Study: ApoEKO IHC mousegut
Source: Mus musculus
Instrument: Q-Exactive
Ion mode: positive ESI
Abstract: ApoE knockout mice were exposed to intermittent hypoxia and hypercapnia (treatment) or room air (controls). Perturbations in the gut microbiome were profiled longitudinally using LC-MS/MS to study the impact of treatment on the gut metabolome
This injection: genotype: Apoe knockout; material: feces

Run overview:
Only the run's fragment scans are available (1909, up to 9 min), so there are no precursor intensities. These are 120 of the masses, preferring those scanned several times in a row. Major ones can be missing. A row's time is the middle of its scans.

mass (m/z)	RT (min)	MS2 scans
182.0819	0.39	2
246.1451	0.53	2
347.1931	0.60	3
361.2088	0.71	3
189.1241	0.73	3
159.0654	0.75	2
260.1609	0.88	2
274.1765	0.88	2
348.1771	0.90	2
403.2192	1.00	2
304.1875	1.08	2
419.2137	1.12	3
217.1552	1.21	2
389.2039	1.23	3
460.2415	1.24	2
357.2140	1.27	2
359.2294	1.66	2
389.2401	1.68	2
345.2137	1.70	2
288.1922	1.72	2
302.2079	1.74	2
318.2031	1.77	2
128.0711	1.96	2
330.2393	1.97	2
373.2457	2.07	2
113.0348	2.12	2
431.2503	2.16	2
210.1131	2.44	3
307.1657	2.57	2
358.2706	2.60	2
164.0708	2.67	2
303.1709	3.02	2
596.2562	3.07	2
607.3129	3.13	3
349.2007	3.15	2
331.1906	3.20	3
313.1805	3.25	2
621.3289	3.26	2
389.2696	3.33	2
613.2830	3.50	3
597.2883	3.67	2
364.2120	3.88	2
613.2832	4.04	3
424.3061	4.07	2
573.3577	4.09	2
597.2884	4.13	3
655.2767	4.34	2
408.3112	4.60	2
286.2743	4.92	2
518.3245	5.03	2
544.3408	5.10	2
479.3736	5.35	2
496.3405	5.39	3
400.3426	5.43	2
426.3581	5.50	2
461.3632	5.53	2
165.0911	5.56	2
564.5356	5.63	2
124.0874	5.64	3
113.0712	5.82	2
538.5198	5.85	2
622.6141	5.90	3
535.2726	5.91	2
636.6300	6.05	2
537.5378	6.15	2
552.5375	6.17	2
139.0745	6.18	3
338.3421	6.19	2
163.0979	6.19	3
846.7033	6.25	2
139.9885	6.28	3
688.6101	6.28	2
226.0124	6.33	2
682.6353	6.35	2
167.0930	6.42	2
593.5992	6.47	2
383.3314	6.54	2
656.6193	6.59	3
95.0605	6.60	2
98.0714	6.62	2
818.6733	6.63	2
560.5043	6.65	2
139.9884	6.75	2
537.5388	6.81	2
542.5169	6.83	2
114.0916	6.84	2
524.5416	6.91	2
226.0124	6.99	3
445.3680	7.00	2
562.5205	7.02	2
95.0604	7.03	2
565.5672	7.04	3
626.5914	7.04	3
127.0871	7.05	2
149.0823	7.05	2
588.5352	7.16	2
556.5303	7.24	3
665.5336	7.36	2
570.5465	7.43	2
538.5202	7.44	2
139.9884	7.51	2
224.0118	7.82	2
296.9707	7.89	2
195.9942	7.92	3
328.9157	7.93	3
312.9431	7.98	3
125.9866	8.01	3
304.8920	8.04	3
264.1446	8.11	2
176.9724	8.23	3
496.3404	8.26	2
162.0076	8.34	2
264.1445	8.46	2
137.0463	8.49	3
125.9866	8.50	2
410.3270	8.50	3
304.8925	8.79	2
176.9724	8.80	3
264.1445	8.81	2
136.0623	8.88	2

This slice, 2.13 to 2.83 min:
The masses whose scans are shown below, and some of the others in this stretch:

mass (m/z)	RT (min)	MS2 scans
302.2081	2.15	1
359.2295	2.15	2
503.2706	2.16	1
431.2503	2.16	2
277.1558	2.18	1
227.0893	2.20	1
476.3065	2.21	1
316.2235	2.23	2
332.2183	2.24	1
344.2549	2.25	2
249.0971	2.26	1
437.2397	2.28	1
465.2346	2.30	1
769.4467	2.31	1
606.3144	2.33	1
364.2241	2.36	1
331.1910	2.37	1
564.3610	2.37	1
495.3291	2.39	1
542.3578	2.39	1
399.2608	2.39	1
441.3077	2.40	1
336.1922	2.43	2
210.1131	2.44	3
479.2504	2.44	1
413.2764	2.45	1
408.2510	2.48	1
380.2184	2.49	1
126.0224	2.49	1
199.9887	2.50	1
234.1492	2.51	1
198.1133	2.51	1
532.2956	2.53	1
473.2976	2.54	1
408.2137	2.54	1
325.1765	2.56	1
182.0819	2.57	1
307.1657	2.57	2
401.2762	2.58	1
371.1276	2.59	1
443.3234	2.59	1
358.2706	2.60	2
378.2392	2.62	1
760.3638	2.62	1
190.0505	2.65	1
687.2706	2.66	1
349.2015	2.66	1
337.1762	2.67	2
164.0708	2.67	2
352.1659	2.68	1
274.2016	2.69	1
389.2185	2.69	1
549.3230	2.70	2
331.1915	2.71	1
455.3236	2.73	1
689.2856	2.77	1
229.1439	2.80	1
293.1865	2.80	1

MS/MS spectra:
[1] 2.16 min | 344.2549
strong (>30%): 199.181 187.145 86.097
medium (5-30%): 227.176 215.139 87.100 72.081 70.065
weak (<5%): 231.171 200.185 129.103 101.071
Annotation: Fragments: 227.176 C12H23N2O2+, 199.181 C11H23N2O+, 187.145 C9H19N2O2+, 86.097 C5H12N+. Likely formula C17H33N3O4 ([M+H]+, ion C17H34N3O4+). (p = 1.00).
Candidates for C17H33N3O4 [M+H]+, with the chance of each: Leu-Leu-Val, CC(C)CC(N)C(=O)NC(CC(C)C)C(=O)NC(C(=O)O)C(C)C 0.05; Ile-Leu-Val, CCC(C)C(N)C(=O)NC(CC(C)C)C(=O)NC(C(=O)O)C(C)C 0.03; Leu-Ile-Val, CCC(C)C(NC(=O)C(N)CC(C)C)C(=O)NC(C(=O)O)C(C)C 0.03; none of these 0.89

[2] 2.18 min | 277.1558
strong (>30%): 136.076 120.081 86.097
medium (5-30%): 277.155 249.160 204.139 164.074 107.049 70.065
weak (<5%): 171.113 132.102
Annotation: Fragments: 136.076 C8H10NO+, 120.081 C8H10N+, 86.097 C5H12N+, 70.065 C4H8N+. Likely Cyclo(Tyr-Leu), CC(C)CC1NC(=O)C(Cc2ccc(O)cc2)NC1=O or a close isomer (C15H20N2O3, [M+H]+). (p = 0.77). Class: Carboxylic acids and derivatives.
Candidates for C15H20N2O3 [M+H]+, with the chance of each: Cyclo(Tyr-Leu), CC(C)CC1NC(=O)C(Cc2ccc(O)cc2)NC1=O 0.42; CCC(C)C1NC(=O)C(Cc2ccc(O)cc2)NC1=O 0.07; none of these 0.51

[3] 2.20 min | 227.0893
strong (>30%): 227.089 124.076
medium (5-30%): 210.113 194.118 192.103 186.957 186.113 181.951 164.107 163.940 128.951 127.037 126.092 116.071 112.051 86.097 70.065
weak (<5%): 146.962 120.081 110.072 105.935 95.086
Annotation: By mass alone: 124.076 C7H10NO+, 116.071 C5H10NO2+, 112.051 C4H6N3O+, 110.072 C5H8N3+, 70.065 C4H8N+. Often a marker: 110.072 (histidine immonium), 70.065 (proline immonium); isomers are possible.

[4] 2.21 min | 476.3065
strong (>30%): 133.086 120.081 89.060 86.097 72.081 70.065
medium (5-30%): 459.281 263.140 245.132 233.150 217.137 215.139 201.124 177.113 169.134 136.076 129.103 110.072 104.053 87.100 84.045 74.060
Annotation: Best ion formula, uncertain: C20H46NO11+. This spectrum alone may not be enough to confirm it. (p = 0.72)

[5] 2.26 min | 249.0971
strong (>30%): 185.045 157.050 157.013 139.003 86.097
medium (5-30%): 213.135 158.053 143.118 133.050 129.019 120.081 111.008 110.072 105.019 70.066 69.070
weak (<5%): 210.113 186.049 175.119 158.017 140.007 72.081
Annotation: By mass alone: 133.050 C5H9O4+, 129.019 C5H5O4+, 110.072 C5H8N3+, 105.019 C3H5O4+, 86.097 C5H12N+. Often a marker: 86.097 (leucine or isoleucine immonium); isomers are possible.

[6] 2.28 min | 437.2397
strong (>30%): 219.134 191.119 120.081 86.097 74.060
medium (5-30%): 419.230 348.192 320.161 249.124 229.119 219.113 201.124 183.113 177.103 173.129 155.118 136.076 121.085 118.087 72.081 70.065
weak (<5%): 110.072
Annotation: Formula candidates: C21H33N4O6+, score 0.67. The first would be C21H32N4O6 as [M+H]+. If C21H33N4O6+: assigned ions: 219.134 C9H19N2O4+, 120.081 C8H10N+, 86.097 C5H12N+.

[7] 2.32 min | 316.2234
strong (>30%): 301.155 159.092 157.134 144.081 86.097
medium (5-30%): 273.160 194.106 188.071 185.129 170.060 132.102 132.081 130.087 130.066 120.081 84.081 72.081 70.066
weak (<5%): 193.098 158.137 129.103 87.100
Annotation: Assigned ions: 170.060 C11H8NO+, 159.092 C10H11N2+, 157.134 C8H17N2O+, 144.081 C10H10N+, 132.081 C9H10N+, 86.097 C5H12N+. Best ion formula, uncertain: C15H30N3O4+. (p = 0.71)

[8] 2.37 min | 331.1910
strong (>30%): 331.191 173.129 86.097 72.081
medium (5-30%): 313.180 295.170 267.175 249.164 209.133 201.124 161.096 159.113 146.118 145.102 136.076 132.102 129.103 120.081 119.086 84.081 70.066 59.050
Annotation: Neutral losses: H2O to 313.180, 2 H2O to 295.170, CH2O2 + H2O to 267.175. By mass alone: 173.129 C8H17N2O2+, 120.081 C8H10N+, 86.097 C5H12N+, 72.081 C4H10N+, 70.066 C4H8N+. Often a marker: 120.081 (phenylalanine immonium), 86.097 (leucine or isoleucine immonium), 70.066 (proline immonium); isomers are possible.

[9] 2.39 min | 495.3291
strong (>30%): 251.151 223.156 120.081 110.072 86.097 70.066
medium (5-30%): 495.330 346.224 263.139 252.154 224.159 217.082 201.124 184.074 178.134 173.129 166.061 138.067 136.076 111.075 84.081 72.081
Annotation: Peaks explained: 251.151 C12H19N4O2+, 223.156 C11H19N4O+, 110.072 C5H8N3+, 86.097 C5H12N+. Likely formula C24H42N6O5 ([M+H]+, ion C24H43N6O5+). (p = 0.85)

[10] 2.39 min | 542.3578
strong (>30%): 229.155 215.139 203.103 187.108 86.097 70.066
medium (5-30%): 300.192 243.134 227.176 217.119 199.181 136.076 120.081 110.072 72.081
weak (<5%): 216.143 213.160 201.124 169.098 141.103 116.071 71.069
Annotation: Fragments: 229.155 C11H21N2O3+, 215.139 C10H19N2O3+, 86.097 C5H12N+, 70.066 C4H8N+. Tentatively CCC(C)C(NC(=O)C(N)CC(C)C)C(=O)NC(C(=O)NC(C(=O)N1CCCC1C(=O)O)C(C)O)C(C)C or a related isomer (C26H47N5O7, [M+H]+). (p = 0.51)

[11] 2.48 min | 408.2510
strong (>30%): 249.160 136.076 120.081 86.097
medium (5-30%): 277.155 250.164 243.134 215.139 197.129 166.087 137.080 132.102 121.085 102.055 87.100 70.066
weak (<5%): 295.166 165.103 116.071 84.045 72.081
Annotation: Fragments: 249.160 C14H21N2O2+, 136.076 C8H10NO+, 86.097 C5H12N+. Tentatively Tyr-Leu-Ile, CCC(C)C(NC(=O)C(CC(C)C)NC(=O)C(N)Cc1ccc(O)cc1)C(=O)O or a related isomer (C21H33N3O5, [M+H]+). (p = 0.52)

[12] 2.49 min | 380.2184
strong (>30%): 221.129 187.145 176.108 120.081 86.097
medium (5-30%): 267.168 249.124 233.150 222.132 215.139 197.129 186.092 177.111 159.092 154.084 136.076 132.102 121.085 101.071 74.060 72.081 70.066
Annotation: Fragment formulas: 176.108 C11H14NO+, 120.081 C8H10N+. Tentatively Leu-Thr-Phe, CC(C)CC(N)C(=O)NC(C(=O)NC(Cc1ccccc1)C(=O)O)C(C)O or a related isomer (C19H29N3O5, [M+H]+). (p = 0.51)

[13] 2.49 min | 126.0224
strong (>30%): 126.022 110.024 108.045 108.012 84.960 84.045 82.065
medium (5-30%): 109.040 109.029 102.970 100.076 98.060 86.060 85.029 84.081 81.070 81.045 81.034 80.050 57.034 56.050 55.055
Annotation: The ion is C2H8NO3S+. Some main peaks are unassigned, so the spectrum may be mixed.

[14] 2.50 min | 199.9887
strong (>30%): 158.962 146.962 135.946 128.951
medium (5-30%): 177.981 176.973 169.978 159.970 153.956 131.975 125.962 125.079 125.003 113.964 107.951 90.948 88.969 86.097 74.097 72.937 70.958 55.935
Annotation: Likely inorganic or metal-containing ion. (p = 0.80)

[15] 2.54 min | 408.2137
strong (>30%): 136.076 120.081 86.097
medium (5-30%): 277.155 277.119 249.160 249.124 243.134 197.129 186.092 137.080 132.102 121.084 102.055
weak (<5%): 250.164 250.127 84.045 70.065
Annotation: Fragments: 136.076 C8H10NO+, 120.081 C8H10N+, 86.097 C5H12N+. Likely formula C20H29N3O6 ([M+H]+, ion C20H30N3O6+). (p = 0.98). Class: Polypeptides.
Candidates for C20H29N3O6 [M+H]+, with the chance of each: Glu-Leu-Phe, CC(C)CC(NC(=O)C(N)CCC(=O)O)C(=O)NC(Cc1ccccc1)C(=O)O 0.08; Glu-Ile-Phe, CCC(C)C(NC(=O)C(N)CCC(=O)O)C(=O)NC(Cc1ccccc1)C(=O)O 0.03; none of these 0.89

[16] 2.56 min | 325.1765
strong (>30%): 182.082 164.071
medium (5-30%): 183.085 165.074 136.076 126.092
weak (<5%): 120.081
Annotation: Best ion formula, uncertain: C16H25N2O5+. This ion alone may not settle the call. (p = 0.85)

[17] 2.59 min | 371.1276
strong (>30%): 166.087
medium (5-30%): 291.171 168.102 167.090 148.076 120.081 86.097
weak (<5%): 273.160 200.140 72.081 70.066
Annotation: Formula candidates: C16H23N2O6S+, score 0.60. The first would be C16H22N2O6S as [M+H]+. If C16H23N2O6S+: fragment formulas: 168.102 C9H14NO2+, 166.087 C9H12NO2+, 148.076 C9H10NO+.

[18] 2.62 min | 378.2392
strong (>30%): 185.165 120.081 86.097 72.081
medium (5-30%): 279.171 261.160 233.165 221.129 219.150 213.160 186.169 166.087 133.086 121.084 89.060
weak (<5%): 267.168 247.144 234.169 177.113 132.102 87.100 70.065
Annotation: Fragment formulas: 185.165 C10H21N2O+, 120.081 C8H10N+, 86.097 C5H12N+, 72.081 C4H10N+. Likely formula C20H31N3O4 ([M+H]+, ion C20H32N3O4+). (p = 0.97). Class: Polypeptides.
Candidates for C20H31N3O4 [M+H]+, with the chance of each: Val-Leu-Phe, CC(C)CC(NC(=O)C(N)C(C)C)C(=O)NC(Cc1ccccc1)C(=O)O 0.19; Val-Ile-Phe, CCC(C)C(NC(=O)C(N)C(C)C)C(=O)NC(Cc1ccccc1)C(=O)O 0.08; none of these 0.73

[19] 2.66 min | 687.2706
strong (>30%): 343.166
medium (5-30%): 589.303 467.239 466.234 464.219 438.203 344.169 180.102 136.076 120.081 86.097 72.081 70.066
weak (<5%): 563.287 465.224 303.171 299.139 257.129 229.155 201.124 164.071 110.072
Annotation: Formula candidates: C33H43N4O10S+, score 0.11. By mass alone: 136.076 C8H10NO+, 120.081 C8H10N+, 86.097 C5H12N+, 72.081 C4H10N+, 70.066 C4H8N+. Often a marker: 86.097 (leucine or isoleucine immonium); isomers are possible.

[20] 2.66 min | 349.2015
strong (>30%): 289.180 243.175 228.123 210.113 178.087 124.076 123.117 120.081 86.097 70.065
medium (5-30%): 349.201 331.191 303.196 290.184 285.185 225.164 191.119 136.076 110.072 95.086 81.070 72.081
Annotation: Neutral losses: H2O to 331.191, CH2O2 to 303.196, C2H4O2 to 289.180, CH2O2 + H2O to 285.185. By mass alone: 124.076 C7H10NO+, 123.117 C9H15+, 120.081 C8H10N+, 86.097 C5H12N+, 70.065 C4H8N+. Often a marker: 120.081 (phenylalanine immonium), 86.097 (leucine or isoleucine immonium), 70.065 (proline immonium); isomers are possible.

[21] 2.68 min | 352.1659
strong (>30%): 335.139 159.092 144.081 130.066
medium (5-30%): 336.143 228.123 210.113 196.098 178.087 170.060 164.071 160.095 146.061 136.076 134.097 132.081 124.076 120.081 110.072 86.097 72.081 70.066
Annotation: Assigned product ions: 335.139 C20H19N2O3+, 159.092 C10H11N2+, 144.081 C10H10N+, 130.066 C9H8N+, 124.076 C7H10NO+, 120.081 C8H10N+. Likely Trp-Phe, NC(Cc1c[nH]c2ccccc12)C(=O)NC(Cc1ccccc1)C(=O)O or a close isomer (C20H21N3O3, [M+H]+). (p = 0.80) Class: Carboxylic acids and derivatives.

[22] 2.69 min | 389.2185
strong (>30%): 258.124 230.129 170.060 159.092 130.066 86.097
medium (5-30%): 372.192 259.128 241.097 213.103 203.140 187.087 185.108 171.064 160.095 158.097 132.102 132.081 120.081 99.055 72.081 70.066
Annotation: Assigned ions: 258.124 C14H16N3O2+, 230.129 C13H16N3O+, 170.060 C11H8NO+, 159.092 C10H11N2+, 130.066 C9H8N+, 86.097 C5H12N+. Tentatively CC(C)CC(NC(=O)C(C)NC(=O)C(N)Cc1c[nH]c2ccccc12)C(=O)O or a related isomer (C20H28N4O4, [M+H]+). (p = 0.52).
Candidates for C20H28N4O4 [M+H]+, with the chance of each: CC(C)CC(NC(=O)C(C)NC(=O)C(N)Cc1c[nH]c2ccccc12)C(=O)O 0.15; CCC(C)C(NC(=O)C(C)NC(=O)C(N)Cc1c[nH]c2ccccc12)C(=O)O 0.08; none of these 0.77

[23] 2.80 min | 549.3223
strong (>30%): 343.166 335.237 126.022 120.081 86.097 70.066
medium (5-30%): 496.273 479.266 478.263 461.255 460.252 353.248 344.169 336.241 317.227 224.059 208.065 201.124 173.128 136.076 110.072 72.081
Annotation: Best ion formula, uncertain: C26H49N2O8S+. This ion alone may not settle the call. (p = 0.66)

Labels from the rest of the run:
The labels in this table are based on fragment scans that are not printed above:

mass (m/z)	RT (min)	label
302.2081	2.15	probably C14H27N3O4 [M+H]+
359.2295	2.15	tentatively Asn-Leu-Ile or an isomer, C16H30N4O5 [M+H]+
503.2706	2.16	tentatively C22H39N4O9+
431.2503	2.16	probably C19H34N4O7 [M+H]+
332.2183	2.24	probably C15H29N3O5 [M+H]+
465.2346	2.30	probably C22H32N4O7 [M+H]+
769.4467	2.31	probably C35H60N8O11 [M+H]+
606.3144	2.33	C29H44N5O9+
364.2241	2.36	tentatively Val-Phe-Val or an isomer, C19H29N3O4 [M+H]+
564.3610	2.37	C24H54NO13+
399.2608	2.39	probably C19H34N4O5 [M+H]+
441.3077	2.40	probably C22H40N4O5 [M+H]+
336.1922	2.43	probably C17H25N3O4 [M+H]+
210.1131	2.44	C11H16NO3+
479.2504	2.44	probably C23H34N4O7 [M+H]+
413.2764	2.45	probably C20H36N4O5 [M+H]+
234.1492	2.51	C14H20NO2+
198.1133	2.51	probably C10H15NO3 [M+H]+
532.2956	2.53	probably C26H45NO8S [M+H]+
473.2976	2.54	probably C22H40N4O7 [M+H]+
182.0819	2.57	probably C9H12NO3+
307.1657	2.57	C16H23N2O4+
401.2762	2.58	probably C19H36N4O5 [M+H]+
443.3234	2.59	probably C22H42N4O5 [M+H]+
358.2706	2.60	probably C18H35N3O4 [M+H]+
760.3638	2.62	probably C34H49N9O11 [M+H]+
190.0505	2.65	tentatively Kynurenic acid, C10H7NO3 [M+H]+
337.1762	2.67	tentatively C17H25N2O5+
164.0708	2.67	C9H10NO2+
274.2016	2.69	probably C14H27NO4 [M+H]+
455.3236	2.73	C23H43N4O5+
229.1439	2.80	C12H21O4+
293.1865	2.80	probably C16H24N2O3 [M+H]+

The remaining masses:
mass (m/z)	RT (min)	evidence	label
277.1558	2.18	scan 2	likely Cyclo(Tyr-Leu) or an isomer, C15H20N2O3 [M+H]+
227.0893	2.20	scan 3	no label
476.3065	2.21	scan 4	tentatively C20H46NO11+
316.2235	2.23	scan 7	tentatively C15H30N3O4+
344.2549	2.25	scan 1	probably C17H33N3O4 [M+H]+
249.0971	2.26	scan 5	no label
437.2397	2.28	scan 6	no label
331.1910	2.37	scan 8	no label
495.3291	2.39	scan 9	probably C24H42N6O5 [M+H]+
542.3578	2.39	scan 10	tentatively CCC(C)C(NC(=O)C(N)CC(C)C)C(=O)NC(C(=O)NC(C(=O)N1CCCC1C(=O)O)C(C)O)C(C)C or an isomer, C26H47N5O7 [M+H]+
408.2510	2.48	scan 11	tentatively Tyr-Leu-Ile or an isomer, C21H33N3O5 [M+H]+
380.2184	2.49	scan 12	tentatively Leu-Thr-Phe or an isomer, C19H29N3O5 [M+H]+
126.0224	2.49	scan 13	probably C2H8NO3S+ (the spectrum may be mixed)
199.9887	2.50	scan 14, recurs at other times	probably an inorganic or metal-containing ion (perhaps background, or a peak's tail)
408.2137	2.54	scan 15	probably C20H29N3O6 [M+H]+
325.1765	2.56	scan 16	tentatively C16H25N2O5+
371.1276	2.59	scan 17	no label
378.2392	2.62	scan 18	probably C20H31N3O4 [M+H]+
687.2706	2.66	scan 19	no label
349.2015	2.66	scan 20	no label
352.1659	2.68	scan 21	likely Trp-Phe or an isomer, C20H21N3O3 [M+H]+
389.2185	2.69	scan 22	tentatively CC(C)CC(NC(=O)C(C)NC(=O)C(N)Cc1c[nH]c2ccccc12)C(=O)O or an isomer, C20H28N4O4 [M+H]+
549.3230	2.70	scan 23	tentatively C26H49N2O8S+
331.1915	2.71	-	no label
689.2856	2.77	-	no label